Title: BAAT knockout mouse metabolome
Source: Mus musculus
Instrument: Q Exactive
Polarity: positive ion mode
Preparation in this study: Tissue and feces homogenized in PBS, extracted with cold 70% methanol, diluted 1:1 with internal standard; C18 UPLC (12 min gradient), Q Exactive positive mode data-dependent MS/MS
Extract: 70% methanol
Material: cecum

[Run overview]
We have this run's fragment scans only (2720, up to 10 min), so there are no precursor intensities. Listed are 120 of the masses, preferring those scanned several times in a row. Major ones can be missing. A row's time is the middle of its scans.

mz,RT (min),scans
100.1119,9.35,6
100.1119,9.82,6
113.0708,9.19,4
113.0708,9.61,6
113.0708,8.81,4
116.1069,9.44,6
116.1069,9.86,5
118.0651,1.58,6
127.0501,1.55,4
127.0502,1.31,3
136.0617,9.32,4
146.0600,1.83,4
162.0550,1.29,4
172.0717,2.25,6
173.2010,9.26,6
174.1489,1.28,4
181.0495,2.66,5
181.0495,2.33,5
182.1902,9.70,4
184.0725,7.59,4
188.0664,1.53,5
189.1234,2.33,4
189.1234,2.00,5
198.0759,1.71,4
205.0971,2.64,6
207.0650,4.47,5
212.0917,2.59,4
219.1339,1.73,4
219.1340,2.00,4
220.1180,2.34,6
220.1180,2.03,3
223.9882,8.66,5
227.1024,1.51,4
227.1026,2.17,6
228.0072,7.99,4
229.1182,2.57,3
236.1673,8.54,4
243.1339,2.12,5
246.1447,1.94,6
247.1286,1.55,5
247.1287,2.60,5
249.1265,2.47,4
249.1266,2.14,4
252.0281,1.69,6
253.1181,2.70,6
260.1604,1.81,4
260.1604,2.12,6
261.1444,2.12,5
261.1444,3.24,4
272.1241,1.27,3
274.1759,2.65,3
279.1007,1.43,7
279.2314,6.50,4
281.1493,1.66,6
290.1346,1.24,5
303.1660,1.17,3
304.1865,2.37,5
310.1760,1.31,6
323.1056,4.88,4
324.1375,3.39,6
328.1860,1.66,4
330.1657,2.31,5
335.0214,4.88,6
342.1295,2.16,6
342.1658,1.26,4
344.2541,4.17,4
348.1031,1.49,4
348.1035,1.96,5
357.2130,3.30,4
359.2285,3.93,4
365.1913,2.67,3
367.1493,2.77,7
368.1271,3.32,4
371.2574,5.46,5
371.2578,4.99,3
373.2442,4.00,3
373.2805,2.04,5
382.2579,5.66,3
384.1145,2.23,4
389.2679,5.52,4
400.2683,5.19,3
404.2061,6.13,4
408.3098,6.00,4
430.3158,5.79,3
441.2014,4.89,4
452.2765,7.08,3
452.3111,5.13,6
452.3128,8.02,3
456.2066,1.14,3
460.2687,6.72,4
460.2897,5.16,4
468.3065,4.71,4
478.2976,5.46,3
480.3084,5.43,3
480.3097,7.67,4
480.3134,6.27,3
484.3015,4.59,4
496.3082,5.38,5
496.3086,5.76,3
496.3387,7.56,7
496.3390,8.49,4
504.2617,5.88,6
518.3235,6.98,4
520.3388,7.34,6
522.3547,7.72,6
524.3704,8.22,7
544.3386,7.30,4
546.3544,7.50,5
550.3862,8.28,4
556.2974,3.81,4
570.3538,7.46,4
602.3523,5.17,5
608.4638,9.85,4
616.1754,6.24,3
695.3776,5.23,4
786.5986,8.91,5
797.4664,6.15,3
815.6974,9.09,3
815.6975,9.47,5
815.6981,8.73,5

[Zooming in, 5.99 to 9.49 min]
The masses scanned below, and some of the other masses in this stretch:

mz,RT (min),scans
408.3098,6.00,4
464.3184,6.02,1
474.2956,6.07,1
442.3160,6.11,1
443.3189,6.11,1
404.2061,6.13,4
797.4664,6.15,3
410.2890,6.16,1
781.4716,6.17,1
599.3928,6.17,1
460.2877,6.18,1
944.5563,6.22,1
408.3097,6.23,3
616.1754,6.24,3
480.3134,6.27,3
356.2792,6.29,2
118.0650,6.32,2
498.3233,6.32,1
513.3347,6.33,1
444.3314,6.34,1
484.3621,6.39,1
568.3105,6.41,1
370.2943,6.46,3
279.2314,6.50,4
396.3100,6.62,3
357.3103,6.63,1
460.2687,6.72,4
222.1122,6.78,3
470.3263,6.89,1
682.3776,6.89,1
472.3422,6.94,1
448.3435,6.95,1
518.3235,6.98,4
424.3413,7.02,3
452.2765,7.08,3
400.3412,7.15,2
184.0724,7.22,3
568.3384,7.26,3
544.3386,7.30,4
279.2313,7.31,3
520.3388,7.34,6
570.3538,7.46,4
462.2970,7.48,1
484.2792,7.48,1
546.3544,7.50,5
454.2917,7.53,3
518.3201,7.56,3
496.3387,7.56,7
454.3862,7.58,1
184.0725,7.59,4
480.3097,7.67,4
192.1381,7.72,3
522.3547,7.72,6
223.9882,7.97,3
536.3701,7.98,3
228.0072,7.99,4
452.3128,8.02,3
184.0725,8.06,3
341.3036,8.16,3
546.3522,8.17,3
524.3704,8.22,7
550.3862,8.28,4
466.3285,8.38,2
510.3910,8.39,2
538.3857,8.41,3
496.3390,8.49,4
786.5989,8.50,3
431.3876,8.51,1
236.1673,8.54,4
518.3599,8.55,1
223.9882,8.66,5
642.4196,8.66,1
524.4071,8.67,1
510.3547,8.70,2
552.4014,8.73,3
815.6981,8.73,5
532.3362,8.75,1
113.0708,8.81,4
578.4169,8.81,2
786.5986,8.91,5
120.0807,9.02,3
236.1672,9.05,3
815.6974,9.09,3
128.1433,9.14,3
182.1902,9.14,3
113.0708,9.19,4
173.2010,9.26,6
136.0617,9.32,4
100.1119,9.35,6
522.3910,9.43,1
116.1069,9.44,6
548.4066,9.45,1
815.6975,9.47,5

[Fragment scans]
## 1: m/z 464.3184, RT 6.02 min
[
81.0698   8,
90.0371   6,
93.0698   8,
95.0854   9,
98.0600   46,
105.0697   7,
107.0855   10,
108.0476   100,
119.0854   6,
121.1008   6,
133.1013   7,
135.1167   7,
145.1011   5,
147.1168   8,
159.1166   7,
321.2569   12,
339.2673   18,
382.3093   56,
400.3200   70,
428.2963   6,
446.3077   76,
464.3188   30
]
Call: Tentative composition C27H46NO3S+. Estimated probability 0.80.
Peak assignments: 81.0698: C6H9+ | 90.0371: C3H8NS+ | 93.0698: C7H9+ | 95.0854: C7H11+ | 98.0600: C5H8NO+ | 105.0697: C8H9+ | 107.0855: C8H11+ | 108.0476: C3H10NOS+ | 119.0854: C9H11+ | 121.1008: C9H13+ | 133.1013: C10H13+ | 135.1167: C10H15+ | 145.1011: C11H13+ | 147.1168: C11H15+ | 159.1166: C12H15+ | 321.2569: C24H33+ | 339.2673: C24H35O+ | 382.3093: C26H40NO+ | 400.3200: C26H42NO2+ (CH4OS lost) | 428.2963: C27H42NOS+ (2 H2O lost) | 446.3077: C27H44NO2S+ (H2O lost) | 464.3188: precursor

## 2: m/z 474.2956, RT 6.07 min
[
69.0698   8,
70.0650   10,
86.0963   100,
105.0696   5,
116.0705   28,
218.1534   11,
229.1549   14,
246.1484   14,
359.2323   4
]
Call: Ion C26H40N3O5+, likely [M+H]+ of C26H39N3O5; structure open. Estimated probability 0.94.
Peak assignments: 69.0698: C5H9+ | 70.0650: C4H8N+ | 86.0963: C5H12N+ | 105.0696: C8H9+ | 116.0705: C5H10NO2+ | 218.1534: C14H20NO+ | 229.1549: C11H21N2O3+ | 246.1484: C15H20NO2+ | 359.2323: C21H31N2O3+

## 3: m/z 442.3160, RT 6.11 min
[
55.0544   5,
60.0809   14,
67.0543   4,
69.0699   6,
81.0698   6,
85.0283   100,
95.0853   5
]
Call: Level 3: CAR 17:2;O2 | C24H43NO6 | [M+H]+.
Peak assignments: 55.0544: C4H7+ | 60.0809: C3H10N+ | 67.0543: C5H7+ | 69.0699: C5H9+ | 81.0698: C6H9+ | 85.0283: C4H5O2+ | 95.0853: C7H11+

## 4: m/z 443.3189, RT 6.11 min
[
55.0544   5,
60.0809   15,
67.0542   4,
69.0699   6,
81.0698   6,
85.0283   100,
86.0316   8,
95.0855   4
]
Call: Tentatively the lipid CAR 17:2;O2 (C24H43NO6, [M+H]+). The selected precursor is its M+1 isotope peak. Estimated probability 0.84.

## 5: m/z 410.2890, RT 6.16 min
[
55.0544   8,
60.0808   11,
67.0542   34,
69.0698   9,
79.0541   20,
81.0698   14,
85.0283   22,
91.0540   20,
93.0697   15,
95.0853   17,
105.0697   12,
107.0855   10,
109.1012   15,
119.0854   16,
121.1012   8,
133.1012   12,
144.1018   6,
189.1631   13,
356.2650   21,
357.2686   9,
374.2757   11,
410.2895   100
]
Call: Level 3: CAR 16:3;O | C23H39NO5 | [M+H]+. Only the carbons, unsaturation and extra oxygens of the chain are known.
Peak assignments: 55.0544: C4H7+ | 60.0808: C3H10N+ | 67.0542: C5H7+ | 69.0698: C5H9+ | 79.0541: C6H7+ | 81.0698: C6H9+ | 85.0283: C4H5O2+ | 91.0540: C7H7+ | 93.0697: C7H9+ | 95.0853: C7H11+ | 105.0697: C8H9+ | 107.0855: C8H11+ | 109.1012: C8H13+ | 119.0854: C9H11+ | 121.1012: C9H13+ | 133.1012: C10H13+ | 144.1018: C7H14NO2+ | 189.1631: C14H21+ | 410.2895: precursor

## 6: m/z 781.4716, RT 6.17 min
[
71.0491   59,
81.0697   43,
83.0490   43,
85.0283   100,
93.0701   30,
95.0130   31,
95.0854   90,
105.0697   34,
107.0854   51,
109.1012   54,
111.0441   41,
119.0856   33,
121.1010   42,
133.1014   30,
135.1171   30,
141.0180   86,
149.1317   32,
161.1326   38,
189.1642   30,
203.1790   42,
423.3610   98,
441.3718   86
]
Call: Ion C42H69O13+, likely [M+H]+ of C42H68O13; structure open. Estimated probability 0.91.
Peak assignments: 71.0491: C4H7O+ | 81.0697: C6H9+ | 83.0490: C5H7O+ | 85.0283: C4H5O2+ | 93.0701: C7H9+ | 95.0130: C5H3O2+ | 95.0854: C7H11+ | 105.0697: C8H9+ | 107.0854: C8H11+ | 109.1012: C8H13+ | 111.0441: C6H7O2+ | 119.0856: C9H11+ | 121.1010: C9H13+ | 133.1014: C10H13+ | 135.1171: C10H15+ | 141.0180: C6H5O4+ | 149.1317: C11H17+ | 161.1326: C12H17+ | 189.1642: C14H21+ | 203.1790: C15H23+ | 423.3610: C30H47O+ | 441.3718: C30H49O2+

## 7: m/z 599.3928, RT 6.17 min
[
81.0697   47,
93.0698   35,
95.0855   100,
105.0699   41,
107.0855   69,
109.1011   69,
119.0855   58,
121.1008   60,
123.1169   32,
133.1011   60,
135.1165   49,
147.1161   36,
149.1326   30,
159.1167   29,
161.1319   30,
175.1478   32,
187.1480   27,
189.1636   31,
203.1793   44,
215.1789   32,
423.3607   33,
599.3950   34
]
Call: Composition C36H55O7+; not identified further. Estimated probability 1.00.
Peak assignments: 81.0697: C6H9+ | 93.0698: C7H9+ | 95.0855: C7H11+ | 105.0699: C8H9+ | 107.0855: C8H11+ | 109.1011: C8H13+ | 119.0855: C9H11+ | 121.1008: C9H13+ | 123.1169: C9H15+ | 133.1011: C10H13+ | 135.1165: C10H15+ | 147.1161: C11H15+ | 149.1326: C11H17+ | 159.1167: C12H15+ | 161.1319: C12H17+ | 175.1478: C13H19+ | 187.1480: C14H19+ | 189.1636: C14H21+ | 203.1793: C15H23+ | 215.1789: C16H23+ | 423.3607: C30H47O+ | 599.3950: precursor

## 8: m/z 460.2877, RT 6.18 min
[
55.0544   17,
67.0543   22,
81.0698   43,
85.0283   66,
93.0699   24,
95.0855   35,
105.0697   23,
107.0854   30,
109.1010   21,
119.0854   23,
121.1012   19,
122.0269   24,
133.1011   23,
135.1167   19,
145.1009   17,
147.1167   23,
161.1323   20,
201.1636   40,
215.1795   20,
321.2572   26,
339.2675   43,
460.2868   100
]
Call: Composition C27H42NO3S+; not identified further. Estimated probability 0.99. Likely class: Steroids and steroid derivatives.
Peak assignments: 55.0544: C4H7+ | 67.0543: C5H7+ | 81.0698: C6H9+ | 85.0283: C4H5O2+ | 93.0699: C7H9+ | 95.0855: C7H11+ | 105.0697: C8H9+ | 107.0854: C8H11+ | 109.1010: C8H13+ | 119.0854: C9H11+ | 121.1012: C9H13+ | 122.0269: C3H8NO2S+ | 133.1011: C10H13+ | 135.1167: C10H15+ | 145.1009: C11H13+ | 147.1167: C11H15+ | 161.1323: C12H17+ | 201.1636: C15H21+ | 215.1795: C16H23+ | 321.2572: C24H33+ | 339.2675: C24H35O+ | 460.2868: precursor

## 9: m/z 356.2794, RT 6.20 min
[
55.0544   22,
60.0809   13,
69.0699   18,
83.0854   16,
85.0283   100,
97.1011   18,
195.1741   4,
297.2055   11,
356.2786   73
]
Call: Level 3: CAR 13:1 | C20H37NO4 | [M+H]+.
Peak assignments: 55.0544: C4H7+ | 60.0809: C3H10N+ | 69.0699: C5H9+ | 83.0854: C6H11+ | 85.0283: C4H5O2+ | 97.1011: C7H13+ | 195.1741: C13H23O+ | 297.2055: C17H29O4+ (C3H9N lost) | 356.2786: precursor

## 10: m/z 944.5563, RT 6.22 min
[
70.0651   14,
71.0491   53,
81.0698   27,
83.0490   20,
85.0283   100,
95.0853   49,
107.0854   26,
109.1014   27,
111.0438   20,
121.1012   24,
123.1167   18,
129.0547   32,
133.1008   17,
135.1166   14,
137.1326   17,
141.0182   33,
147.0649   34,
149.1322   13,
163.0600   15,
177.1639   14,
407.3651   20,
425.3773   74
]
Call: Composition C48H82NO17+; not identified further. Estimated probability 1.00. Likely class: Organooxygen compounds.
Peak assignments: 71.0491: C4H7O+ | 81.0698: C6H9+ | 83.0490: C5H7O+ | 85.0283: C4H5O2+ | 95.0853: C7H11+ | 107.0854: C8H11+ | 109.1014: C8H13+ | 111.0438: C6H7O2+ | 121.1012: C9H13+ | 123.1167: C9H15+ | 129.0547: C6H9O3+ | 133.1008: C10H13+ | 135.1166: C10H15+ | 137.1326: C10H17+ | 141.0182: C6H5O4+ | 147.0649: C6H11O4+ | 149.1322: C11H17+ | 163.0600: C6H11O5+ | 177.1639: C13H21+ | 425.3773: C30H49O+

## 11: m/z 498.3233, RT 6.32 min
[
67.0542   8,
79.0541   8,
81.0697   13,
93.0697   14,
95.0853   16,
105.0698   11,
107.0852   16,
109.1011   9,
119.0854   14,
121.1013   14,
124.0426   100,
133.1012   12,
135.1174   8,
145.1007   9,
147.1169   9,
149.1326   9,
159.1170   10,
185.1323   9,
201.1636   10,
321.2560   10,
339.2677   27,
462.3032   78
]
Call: Level 3: related to the [M+H]+ ion of Taurodeoxycholic acid, CC(CCC(=O)NCCS(=O)(=O)O)C1CCC2C3CCC4CC(O)CCC4(C)C3CC(O)C12C, with +CH2 -O (-1.9793 Da). Formula C27H47NO5S, [M+H]+. The formula is firmer than the structure.
Peak assignments: 67.0542: C5H7+ | 79.0541: C6H7+ | 81.0697: C6H9+ | 93.0697: C7H9+ | 95.0853: C7H11+ | 105.0698: C8H9+ | 107.0852: C8H11+ | 109.1011: C8H13+ | 119.0854: C9H11+ | 121.1013: C9H13+ | 124.0426: C3H10NO2S+ | 133.1012: C10H13+ | 135.1174: C10H15+ | 145.1007: C11H13+ | 147.1169: C11H15+ | 149.1326: C11H17+ | 159.1170: C12H15+ | 185.1323: C14H17+ | 201.1636: C15H21+ | 321.2560: C24H33+ | 339.2677: C24H35O+ | 462.3032: C27H44NO3S+ (2 H2O lost)

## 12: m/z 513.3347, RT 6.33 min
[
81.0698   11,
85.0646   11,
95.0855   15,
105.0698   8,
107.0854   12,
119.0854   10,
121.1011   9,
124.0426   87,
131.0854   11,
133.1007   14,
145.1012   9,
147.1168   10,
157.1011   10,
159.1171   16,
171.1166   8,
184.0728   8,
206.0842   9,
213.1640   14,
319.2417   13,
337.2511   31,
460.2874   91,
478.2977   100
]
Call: Tentative composition C27H49N2O5S+. Estimated probability 0.69. Likely class: Steroids and steroid derivatives.
Possible structures for C27H45NO5S [M+NH4]+ (probability): 0.11 CC(CCC(=O)NCCS(C)(=O)=O)C1CCC2C3C(O)CC4CC(=O)CCC4(C)C3CCC12C (in silico) | 0.89 not listed
Peak assignments: 81.0698: C6H9+ | 85.0646: C5H9O+ | 95.0855: C7H11+ | 105.0698: C8H9+ | 107.0854: C8H11+ | 119.0854: C9H11+ | 121.1011: C9H13+ | 124.0426: C3H10NO2S+ | 131.0854: C10H11+ | 133.1007: C10H13+ | 145.1012: C11H13+ | 147.1168: C11H15+ | 157.1011: C12H13+ | 159.1171: C12H15+ | 171.1166: C13H15+ | 206.0842: C8H16NO3S+ | 213.1640: C16H21+ | 460.2874: C27H42NO3S+ (2 H2O + NH3 lost) | 478.2977: C27H44NO4S+ (H2O + NH3 lost)

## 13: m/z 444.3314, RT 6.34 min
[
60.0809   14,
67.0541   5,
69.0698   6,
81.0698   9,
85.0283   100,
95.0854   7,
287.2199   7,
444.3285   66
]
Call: acylcarnitine; CAR 17:1;O2; C24H45NO6; [M+H]+.
Peak assignments: 60.0809: C3H10N+ | 67.0541: C5H7+ | 69.0698: C5H9+ | 81.0698: C6H9+ | 85.0283: C4H5O2+ | 95.0854: C7H11+ | 444.3285: precursor

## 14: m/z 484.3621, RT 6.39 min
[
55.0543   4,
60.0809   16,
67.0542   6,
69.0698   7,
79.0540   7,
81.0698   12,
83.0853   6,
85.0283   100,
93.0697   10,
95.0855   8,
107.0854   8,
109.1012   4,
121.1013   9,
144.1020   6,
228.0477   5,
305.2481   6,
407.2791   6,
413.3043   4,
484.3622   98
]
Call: Lipid: CAR 20:2;O2 (C27H49NO6, [M+H]+).
Peak assignments: 55.0543: C4H7+ | 60.0809: C3H10N+ | 67.0542: C5H7+ | 69.0698: C5H9+ | 79.0540: C6H7+ | 81.0698: C6H9+ | 83.0853: C6H11+ | 85.0283: C4H5O2+ | 93.0697: C7H9+ | 95.0855: C7H11+ | 107.0854: C8H11+ | 109.1012: C8H13+ | 121.1013: C9H13+ | 144.1020: C7H14NO2+ | 305.2481: C20H33O2+ | 407.2791: C24H39O5+ | 413.3043: C27H41O3+ | 484.3622: precursor

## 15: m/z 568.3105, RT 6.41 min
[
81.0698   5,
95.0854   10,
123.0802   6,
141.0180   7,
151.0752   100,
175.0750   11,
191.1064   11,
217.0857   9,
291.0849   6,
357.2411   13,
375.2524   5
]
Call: Ion C29H46NO10+, likely [M+NH4]+ of C29H42O10; structure open. Estimated probability 0.96.
Peak assignments: 81.0698: C6H9+ | 95.0854: C7H11+ | 123.0802: C8H11O+ | 141.0180: C6H5O4+ | 151.0752: C9H11O2+ | 175.0750: C11H11O2+ | 191.1064: C12H15O2+ | 217.0857: C13H13O3+ | 291.0849: C15H15O6+ | 357.2411: C23H33O3+ | 375.2524: C23H35O4+

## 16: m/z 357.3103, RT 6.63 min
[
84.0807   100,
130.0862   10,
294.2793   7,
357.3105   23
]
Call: Ion C20H41N2O3+, likely [M+H]+ of C20H40N2O3; structure open. Estimated probability 0.98. Likely class: Carboxylic acids and derivatives.
Possible structures for C20H40N2O3 [M+H]+ (probability): 0.13 N6-myristoyl lysine, CCCCCCCCCCCCCC(=O)NCCCCC(N)C(=O)O | 0.13 Lys-C14:0, CCCCCCCCCCCCCC(=O)NC(CCCCN)C(=O)O | 0.74 not listed
Peak assignments: 84.0807: C5H10N+ | 130.0862: C6H12NO2+ | 294.2793: C19H36NO+ (CH5NO2 lost) | 357.3105: precursor

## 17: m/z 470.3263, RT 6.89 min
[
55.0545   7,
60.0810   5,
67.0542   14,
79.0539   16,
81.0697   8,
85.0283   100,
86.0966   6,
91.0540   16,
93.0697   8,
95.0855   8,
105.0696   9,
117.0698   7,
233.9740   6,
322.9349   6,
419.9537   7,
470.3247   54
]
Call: Composition C29H44NO4+; not identified further. Estimated probability 0.94.
Peak assignments: 55.0545: C4H7+ | 60.0810: C3H10N+ | 67.0542: C5H7+ | 79.0539: C6H7+ | 81.0697: C6H9+ | 85.0283: C4H5O2+ | 86.0966: C5H12N+ | 91.0540: C7H7+ | 93.0697: C7H9+ | 95.0855: C7H11+ | 105.0696: C8H9+ | 117.0698: C9H9+ | 470.3247: precursor

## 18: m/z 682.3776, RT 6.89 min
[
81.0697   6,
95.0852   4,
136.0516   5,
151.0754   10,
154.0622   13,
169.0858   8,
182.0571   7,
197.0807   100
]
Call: Fragments with one fitting formula: 81.0697 C6H9+. Formula candidates: C35H56NO12+, score 0.33.

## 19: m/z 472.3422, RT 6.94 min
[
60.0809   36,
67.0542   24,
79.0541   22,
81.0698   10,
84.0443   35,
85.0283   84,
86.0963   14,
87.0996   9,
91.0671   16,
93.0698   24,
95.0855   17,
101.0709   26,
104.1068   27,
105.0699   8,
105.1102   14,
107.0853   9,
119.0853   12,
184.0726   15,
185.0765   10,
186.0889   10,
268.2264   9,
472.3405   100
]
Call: Tentative composition C29H46NO4+. The call may need more than this one scan. Estimated probability 0.66.
Peak assignments: 60.0809: C3H10N+ | 67.0542: C5H7+ | 79.0541: C6H7+ | 81.0698: C6H9+ | 84.0443: C4H6NO+ | 85.0283: C4H5O2+ | 86.0963: C5H12N+ | 93.0698: C7H9+ | 95.0855: C7H11+ | 104.1068: C5H14NO+ | 105.0699: C8H9+ | 107.0853: C8H11+ | 119.0853: C9H11+ | 268.2264: C16H30NO2+ | 472.3405: precursor

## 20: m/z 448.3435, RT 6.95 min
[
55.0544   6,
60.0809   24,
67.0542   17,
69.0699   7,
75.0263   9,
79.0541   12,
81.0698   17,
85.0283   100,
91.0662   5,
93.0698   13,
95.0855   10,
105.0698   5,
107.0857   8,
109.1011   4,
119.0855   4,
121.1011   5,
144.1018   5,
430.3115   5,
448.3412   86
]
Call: [M+H]+ of CAR 20:4, C27H45NO4; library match, given at the level the spectrum supports.
Peak assignments: 55.0544: C4H7+ | 60.0809: C3H10N+ | 67.0542: C5H7+ | 69.0699: C5H9+ | 79.0541: C6H7+ | 81.0698: C6H9+ | 85.0283: C4H5O2+ | 93.0698: C7H9+ | 95.0855: C7H11+ | 105.0698: C8H9+ | 107.0857: C8H11+ | 109.1011: C8H13+ | 119.0855: C9H11+ | 121.1011: C9H13+ | 144.1018: C7H14NO2+ | 448.3412: precursor

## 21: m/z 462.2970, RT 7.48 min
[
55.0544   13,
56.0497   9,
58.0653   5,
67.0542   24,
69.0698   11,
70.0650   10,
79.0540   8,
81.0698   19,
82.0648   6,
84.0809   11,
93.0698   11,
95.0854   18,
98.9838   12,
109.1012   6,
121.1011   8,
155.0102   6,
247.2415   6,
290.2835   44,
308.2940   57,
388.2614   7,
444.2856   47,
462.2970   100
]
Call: Likely the lipid LPE O-18:3 (C23H44NO6P, [M+H]+). Estimated probability 0.84.
Peak assignments: 55.0544: C4H7+ | 56.0497: C3H6N+ | 58.0653: C3H8N+ | 67.0542: C5H7+ | 69.0698: C5H9+ | 70.0650: C4H8N+ | 79.0540: C6H7+ | 81.0698: C6H9+ | 82.0648: C5H8N+ | 84.0809: C5H10N+ | 93.0698: C7H9+ | 95.0854: C7H11+ | 98.9838: H4O4P+ | 109.1012: C8H13+ | 121.1011: C9H13+ | 155.0102: C3H8O5P+ | 247.2415: C18H31+ | 290.2835: C20H36N+ | 308.2940: C20H38NO+ | 388.2614: C20H39NO4P+ (C3H6O2 lost) | 444.2856: C23H43NO5P+ (H2O lost) | 462.2970: precursor

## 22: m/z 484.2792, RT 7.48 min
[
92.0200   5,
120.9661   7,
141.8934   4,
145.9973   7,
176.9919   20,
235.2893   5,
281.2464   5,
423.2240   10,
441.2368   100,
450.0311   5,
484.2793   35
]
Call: Elutes with scan 21, and together they fit one molecule, C23H44NO6P, as [M+H]+ there and [M+Na]+ here. Tentatively the lipid LPE O-18:3 (C23H44NO6P, [M+Na]+). Estimated probability 0.61.
Peak assignments: 145.9973: C2H6NNaO3P+ | 176.9919: C3H7NaO5P+ | 281.2464: C18H33O2+ | 441.2368: C21H39NaO6P+ (C2H5N lost) | 484.2793: precursor

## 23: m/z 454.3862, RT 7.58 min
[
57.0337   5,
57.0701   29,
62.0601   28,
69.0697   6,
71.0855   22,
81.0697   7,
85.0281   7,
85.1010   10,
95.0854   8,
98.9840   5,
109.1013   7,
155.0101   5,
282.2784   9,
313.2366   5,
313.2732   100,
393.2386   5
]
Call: Tentative composition C27H52NO4+. A better scan would help confirm this. Estimated probability 0.67.
Peak assignments: 57.0337: C3H5O+ | 57.0701: C4H9+ | 62.0601: C2H8NO+ | 69.0697: C5H9+ | 71.0855: C5H11+ | 81.0697: C6H9+ | 85.0281: C4H5O2+ | 85.1010: C6H13+ | 95.0854: C7H11+ | 109.1013: C8H13+ | 282.2784: C18H36NO+ | 313.2366: C18H33O4+ | 313.2732: C19H37O3+

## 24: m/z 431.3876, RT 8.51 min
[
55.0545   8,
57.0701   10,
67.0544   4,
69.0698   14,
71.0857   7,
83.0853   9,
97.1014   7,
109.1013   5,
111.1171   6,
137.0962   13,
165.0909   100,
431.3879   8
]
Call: Tentatively alpha-Tocopherol, Cc1c(C)c2c(c(C)c1O)CCC(C)(CCCC(C)CCCC(C)CCCC(C)C)O2 or a related isomer (C29H50O2, [M+H]+). Estimated probability 0.63.
Peak assignments: 55.0545: C4H7+ | 57.0701: C4H9+ | 67.0544: C5H7+ | 69.0698: C5H9+ | 71.0857: C5H11+ | 83.0853: C6H11+ | 97.1014: C7H13+ | 109.1013: C8H13+ | 111.1171: C8H15+ | 137.0962: C9H13O+ | 165.0909: C10H13O2+ | 431.3879: precursor

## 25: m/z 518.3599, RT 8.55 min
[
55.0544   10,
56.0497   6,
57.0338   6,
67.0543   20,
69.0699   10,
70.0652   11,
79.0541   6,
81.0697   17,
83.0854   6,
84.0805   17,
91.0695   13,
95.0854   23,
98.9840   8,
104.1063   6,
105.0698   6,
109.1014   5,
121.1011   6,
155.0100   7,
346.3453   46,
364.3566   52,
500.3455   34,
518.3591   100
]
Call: Tentatively the lipid LPE O-22:3 (C27H52NO6P, [M+H]+). Estimated probability 0.88.
Peak assignments: 55.0544: C4H7+ | 56.0497: C3H6N+ | 57.0338: C3H5O+ | 67.0543: C5H7+ | 69.0699: C5H9+ | 70.0652: C4H8N+ | 79.0541: C6H7+ | 81.0697: C6H9+ | 83.0854: C6H11+ | 84.0805: C5H10N+ | 95.0854: C7H11+ | 98.9840: H4O4P+ | 104.1063: C5H14NO+ | 105.0698: C8H9+ | 109.1014: C8H13+ | 121.1011: C9H13+ | 155.0100: C3H8O5P+ | 346.3453: C24H44N+ | 364.3566: C24H46NO+ | 518.3591: precursor

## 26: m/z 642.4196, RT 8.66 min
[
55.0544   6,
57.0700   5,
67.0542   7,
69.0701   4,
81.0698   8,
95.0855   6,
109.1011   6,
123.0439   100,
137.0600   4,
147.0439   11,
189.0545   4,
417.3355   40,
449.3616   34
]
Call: Fragments with one fitting formula: 123.0439 C7H7O2+, 109.1011 C8H13+, 95.0855 C7H11+, 81.0698 C6H9+, 67.0542 C5H7+, 57.0700 C4H9+, 55.0544 C4H7+.

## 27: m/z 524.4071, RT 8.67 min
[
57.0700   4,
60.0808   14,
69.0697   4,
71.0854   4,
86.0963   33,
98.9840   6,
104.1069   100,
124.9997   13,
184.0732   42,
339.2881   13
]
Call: Ion C27H59NO6P+, likely [M+H]+ of C27H58NO6P; structure open. Estimated probability 0.89. Likely class: Glycerophospholipids.
Peak assignments: 57.0700: C4H9+ | 60.0808: C3H10N+ | 69.0697: C5H9+ | 71.0854: C5H11+ | 86.0963: C5H12N+ | 98.9840: H4O4P+ | 104.1069: C5H14NO+ | 124.9997: C2H6O4P+ | 184.0732: C5H15NO4P+

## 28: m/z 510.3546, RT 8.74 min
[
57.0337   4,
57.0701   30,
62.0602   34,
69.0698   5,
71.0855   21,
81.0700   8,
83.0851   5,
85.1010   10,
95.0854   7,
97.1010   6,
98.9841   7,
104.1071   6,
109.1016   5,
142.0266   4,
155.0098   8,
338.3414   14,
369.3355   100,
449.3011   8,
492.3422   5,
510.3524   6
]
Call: Lipid: LPE 20:0 (C25H52NO7P, [M+H]+).
Peak assignments: 57.0337: C3H5O+ | 57.0701: C4H9+ | 62.0602: C2H8NO+ | 69.0698: C5H9+ | 71.0855: C5H11+ | 81.0700: C6H9+ | 83.0851: C6H11+ | 85.1010: C6H13+ | 95.0854: C7H11+ | 97.1010: C7H13+ | 98.9841: H4O4P+ | 109.1016: C8H13+ | 142.0266: C2H9NO4P+ | 155.0098: C3H8O5P+ | 338.3414: C22H44NO+ | 369.3355: C23H45O3+ | 449.3011: C23H46O6P+ (C2H7NO lost) | 510.3524: precursor

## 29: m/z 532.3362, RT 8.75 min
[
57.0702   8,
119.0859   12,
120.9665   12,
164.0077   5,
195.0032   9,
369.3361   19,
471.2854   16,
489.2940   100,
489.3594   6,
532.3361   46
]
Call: Appears at about the same time as scan 28, and the two masses fit one molecule, C25H52NO7P, as [M+H]+ there and [M+Na]+ here. Tentatively the lipid LPE 20:0 (C25H52NO7P, [M+Na]+). Estimated probability 0.66.
Peak assignments: 57.0702: C4H9+ | 119.0859: C9H11+ | 164.0077: C2H8NNaO4P+ | 195.0032: C3H9NaO6P+ | 369.3361: C23H45O3+ | 471.2854: C23H45NaO6P+ (C2H7NO lost) | 489.2940: C23H47NaO7P+ (C2H5N lost) | 532.3361: precursor

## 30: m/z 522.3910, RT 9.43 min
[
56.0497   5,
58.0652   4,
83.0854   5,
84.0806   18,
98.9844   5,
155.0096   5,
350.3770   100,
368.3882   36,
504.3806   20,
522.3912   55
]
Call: Tentatively the lipid LPE O-22:1 (C27H56NO6P, [M+H]+). Estimated probability 0.88.
Peak assignments: 56.0497: C3H6N+ | 58.0652: C3H8N+ | 83.0854: C6H11+ | 84.0806: C5H10N+ | 98.9844: H4O4P+ | 155.0096: C3H8O5P+ | 350.3770: C24H48N+ | 368.3882: C24H50NO+ | 504.3806: C27H55NO5P+ (H2O lost) | 522.3912: precursor

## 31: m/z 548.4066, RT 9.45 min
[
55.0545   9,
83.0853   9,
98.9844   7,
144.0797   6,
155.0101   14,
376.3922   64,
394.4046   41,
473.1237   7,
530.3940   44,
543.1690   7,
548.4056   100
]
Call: Fragments with one fitting formula: 83.0853 C6H11+, 55.0545 C4H7+. Formula candidates: C31H54N3O5+, score 0.11.

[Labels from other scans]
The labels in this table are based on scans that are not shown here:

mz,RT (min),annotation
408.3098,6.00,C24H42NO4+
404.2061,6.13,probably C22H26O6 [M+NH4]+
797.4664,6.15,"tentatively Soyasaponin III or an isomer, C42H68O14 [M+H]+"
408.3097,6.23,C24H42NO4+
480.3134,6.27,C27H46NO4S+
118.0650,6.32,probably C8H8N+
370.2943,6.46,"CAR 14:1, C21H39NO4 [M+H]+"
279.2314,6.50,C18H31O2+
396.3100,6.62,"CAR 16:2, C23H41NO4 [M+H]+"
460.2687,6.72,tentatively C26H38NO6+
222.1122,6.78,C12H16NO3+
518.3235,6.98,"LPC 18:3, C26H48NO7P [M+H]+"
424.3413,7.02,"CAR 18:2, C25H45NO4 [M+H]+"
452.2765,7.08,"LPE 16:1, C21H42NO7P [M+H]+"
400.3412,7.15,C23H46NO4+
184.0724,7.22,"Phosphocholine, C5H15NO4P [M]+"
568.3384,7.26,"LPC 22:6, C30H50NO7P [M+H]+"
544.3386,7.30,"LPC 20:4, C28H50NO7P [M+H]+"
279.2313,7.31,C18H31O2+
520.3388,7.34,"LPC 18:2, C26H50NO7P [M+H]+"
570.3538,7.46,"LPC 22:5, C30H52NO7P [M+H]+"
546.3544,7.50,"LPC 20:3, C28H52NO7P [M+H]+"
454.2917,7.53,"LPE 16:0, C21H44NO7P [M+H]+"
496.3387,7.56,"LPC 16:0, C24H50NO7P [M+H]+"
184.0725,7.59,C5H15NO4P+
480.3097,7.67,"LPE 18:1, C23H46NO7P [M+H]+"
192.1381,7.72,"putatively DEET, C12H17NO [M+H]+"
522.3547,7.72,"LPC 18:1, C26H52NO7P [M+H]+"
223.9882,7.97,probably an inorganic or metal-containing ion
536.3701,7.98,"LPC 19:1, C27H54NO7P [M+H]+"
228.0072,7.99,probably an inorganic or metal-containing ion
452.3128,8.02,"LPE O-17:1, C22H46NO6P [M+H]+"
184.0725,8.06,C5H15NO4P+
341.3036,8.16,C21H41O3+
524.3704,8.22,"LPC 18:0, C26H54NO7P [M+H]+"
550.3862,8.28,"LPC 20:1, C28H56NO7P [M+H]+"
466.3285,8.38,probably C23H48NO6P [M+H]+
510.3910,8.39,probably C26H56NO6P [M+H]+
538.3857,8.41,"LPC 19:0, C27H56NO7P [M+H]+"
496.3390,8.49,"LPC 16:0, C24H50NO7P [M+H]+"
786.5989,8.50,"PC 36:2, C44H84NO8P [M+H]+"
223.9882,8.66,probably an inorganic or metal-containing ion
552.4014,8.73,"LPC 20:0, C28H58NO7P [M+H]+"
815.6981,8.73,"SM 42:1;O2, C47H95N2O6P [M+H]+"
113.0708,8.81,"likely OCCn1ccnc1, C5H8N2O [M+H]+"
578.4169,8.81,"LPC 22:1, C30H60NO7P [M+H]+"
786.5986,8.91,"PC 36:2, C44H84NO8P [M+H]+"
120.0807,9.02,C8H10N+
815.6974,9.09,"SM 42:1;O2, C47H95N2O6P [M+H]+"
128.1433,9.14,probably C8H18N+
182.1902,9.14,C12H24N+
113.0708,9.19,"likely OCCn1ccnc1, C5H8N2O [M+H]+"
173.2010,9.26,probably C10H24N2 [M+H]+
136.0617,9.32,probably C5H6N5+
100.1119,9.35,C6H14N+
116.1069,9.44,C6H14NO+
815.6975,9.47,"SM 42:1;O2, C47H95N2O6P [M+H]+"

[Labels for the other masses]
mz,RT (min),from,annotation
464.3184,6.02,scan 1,tentatively C27H46NO3S+
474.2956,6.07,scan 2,probably C26H39N3O5 [M+H]+
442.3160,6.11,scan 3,"CAR 17:2;O2, C24H43NO6 [M+H]+"
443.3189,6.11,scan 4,perhaps an isotope peak of C24H44NO6+
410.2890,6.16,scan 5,"CAR 16:3;O, C23H39NO5 [M+H]+"
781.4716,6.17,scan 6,probably C42H68O13 [M+H]+
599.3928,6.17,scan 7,C36H55O7+
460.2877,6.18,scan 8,C27H42NO3S+
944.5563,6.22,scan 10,C48H82NO17+
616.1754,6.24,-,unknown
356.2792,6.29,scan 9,"CAR 13:1, C20H37NO4 [M+H]+"
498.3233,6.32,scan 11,probably C27H47NO5S [M+H]+
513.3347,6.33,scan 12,tentatively C27H49N2O5S+
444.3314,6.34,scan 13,"CAR 17:1;O2, C24H45NO6 [M+H]+"
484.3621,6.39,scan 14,"CAR 20:2;O2, C27H49NO6 [M+H]+"
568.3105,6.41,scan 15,probably C29H42O10 [M+NH4]+
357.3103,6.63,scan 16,probably C20H40N2O3 [M+H]+
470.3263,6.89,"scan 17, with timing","C29H44NO4+, though it may just be [M+Na]+ of the molecule that gives 448.3435 (putatively CAR 20:4)"
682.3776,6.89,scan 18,unknown
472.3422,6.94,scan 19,tentatively C29H46NO4+
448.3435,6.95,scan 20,"putatively CAR 20:4, C27H45NO4 [M+H]+"
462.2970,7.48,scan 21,"likely LPE O-18:3, C23H44NO6P [M+H]+"
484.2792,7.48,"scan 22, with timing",probably [M+Na]+ of the molecule that gives 462.2970 (likely LPE O-18:3)
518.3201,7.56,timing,probably [M+Na]+ of the molecule that gives 496.3387 (LPC 16:0)
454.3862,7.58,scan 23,tentatively C27H52NO4+
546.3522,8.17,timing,probably [M+Na]+ of the molecule that gives 524.3704 (LPC 18:0)
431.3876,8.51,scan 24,"tentatively alpha-Tocopherol or an isomer, C29H50O2 [M+H]+"
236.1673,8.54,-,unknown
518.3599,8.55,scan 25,"tentatively LPE O-22:3, C27H52NO6P [M+H]+"
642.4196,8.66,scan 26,unknown
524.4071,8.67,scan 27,probably C27H58NO6P [M+H]+
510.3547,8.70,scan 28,"LPE 20:0, C25H52NO7P [M+H]+"
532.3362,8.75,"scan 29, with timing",probably [M+Na]+ of the molecule that gives 510.3547 (LPE 20:0)
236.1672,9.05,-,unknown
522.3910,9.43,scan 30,"tentatively LPE O-22:1, C27H56NO6P [M+H]+"
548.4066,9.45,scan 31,unknown

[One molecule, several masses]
- At 7.48 min, 2 masses probably come from one molecule, likely LPE O-18:3 (C23H44NO6P): 462.2970 [M+H]+ and 484.2792 [M+Na]+.
- At 7.56 min, 2 masses probably come from one molecule, LPC 16:0 (C24H50NO7P): 496.3387 [M+H]+ and 518.3201 [M+Na]+.
- At 8.22 min, 2 masses probably come from one molecule, LPC 18:0 (C26H54NO7P): 524.3704 [M+H]+ and 546.3522 [M+Na]+.
- At 8.70 min, 2 masses probably come from one molecule, LPE 20:0 (C25H52NO7P): 510.3547 [M+H]+ and 532.3362 [M+Na]+.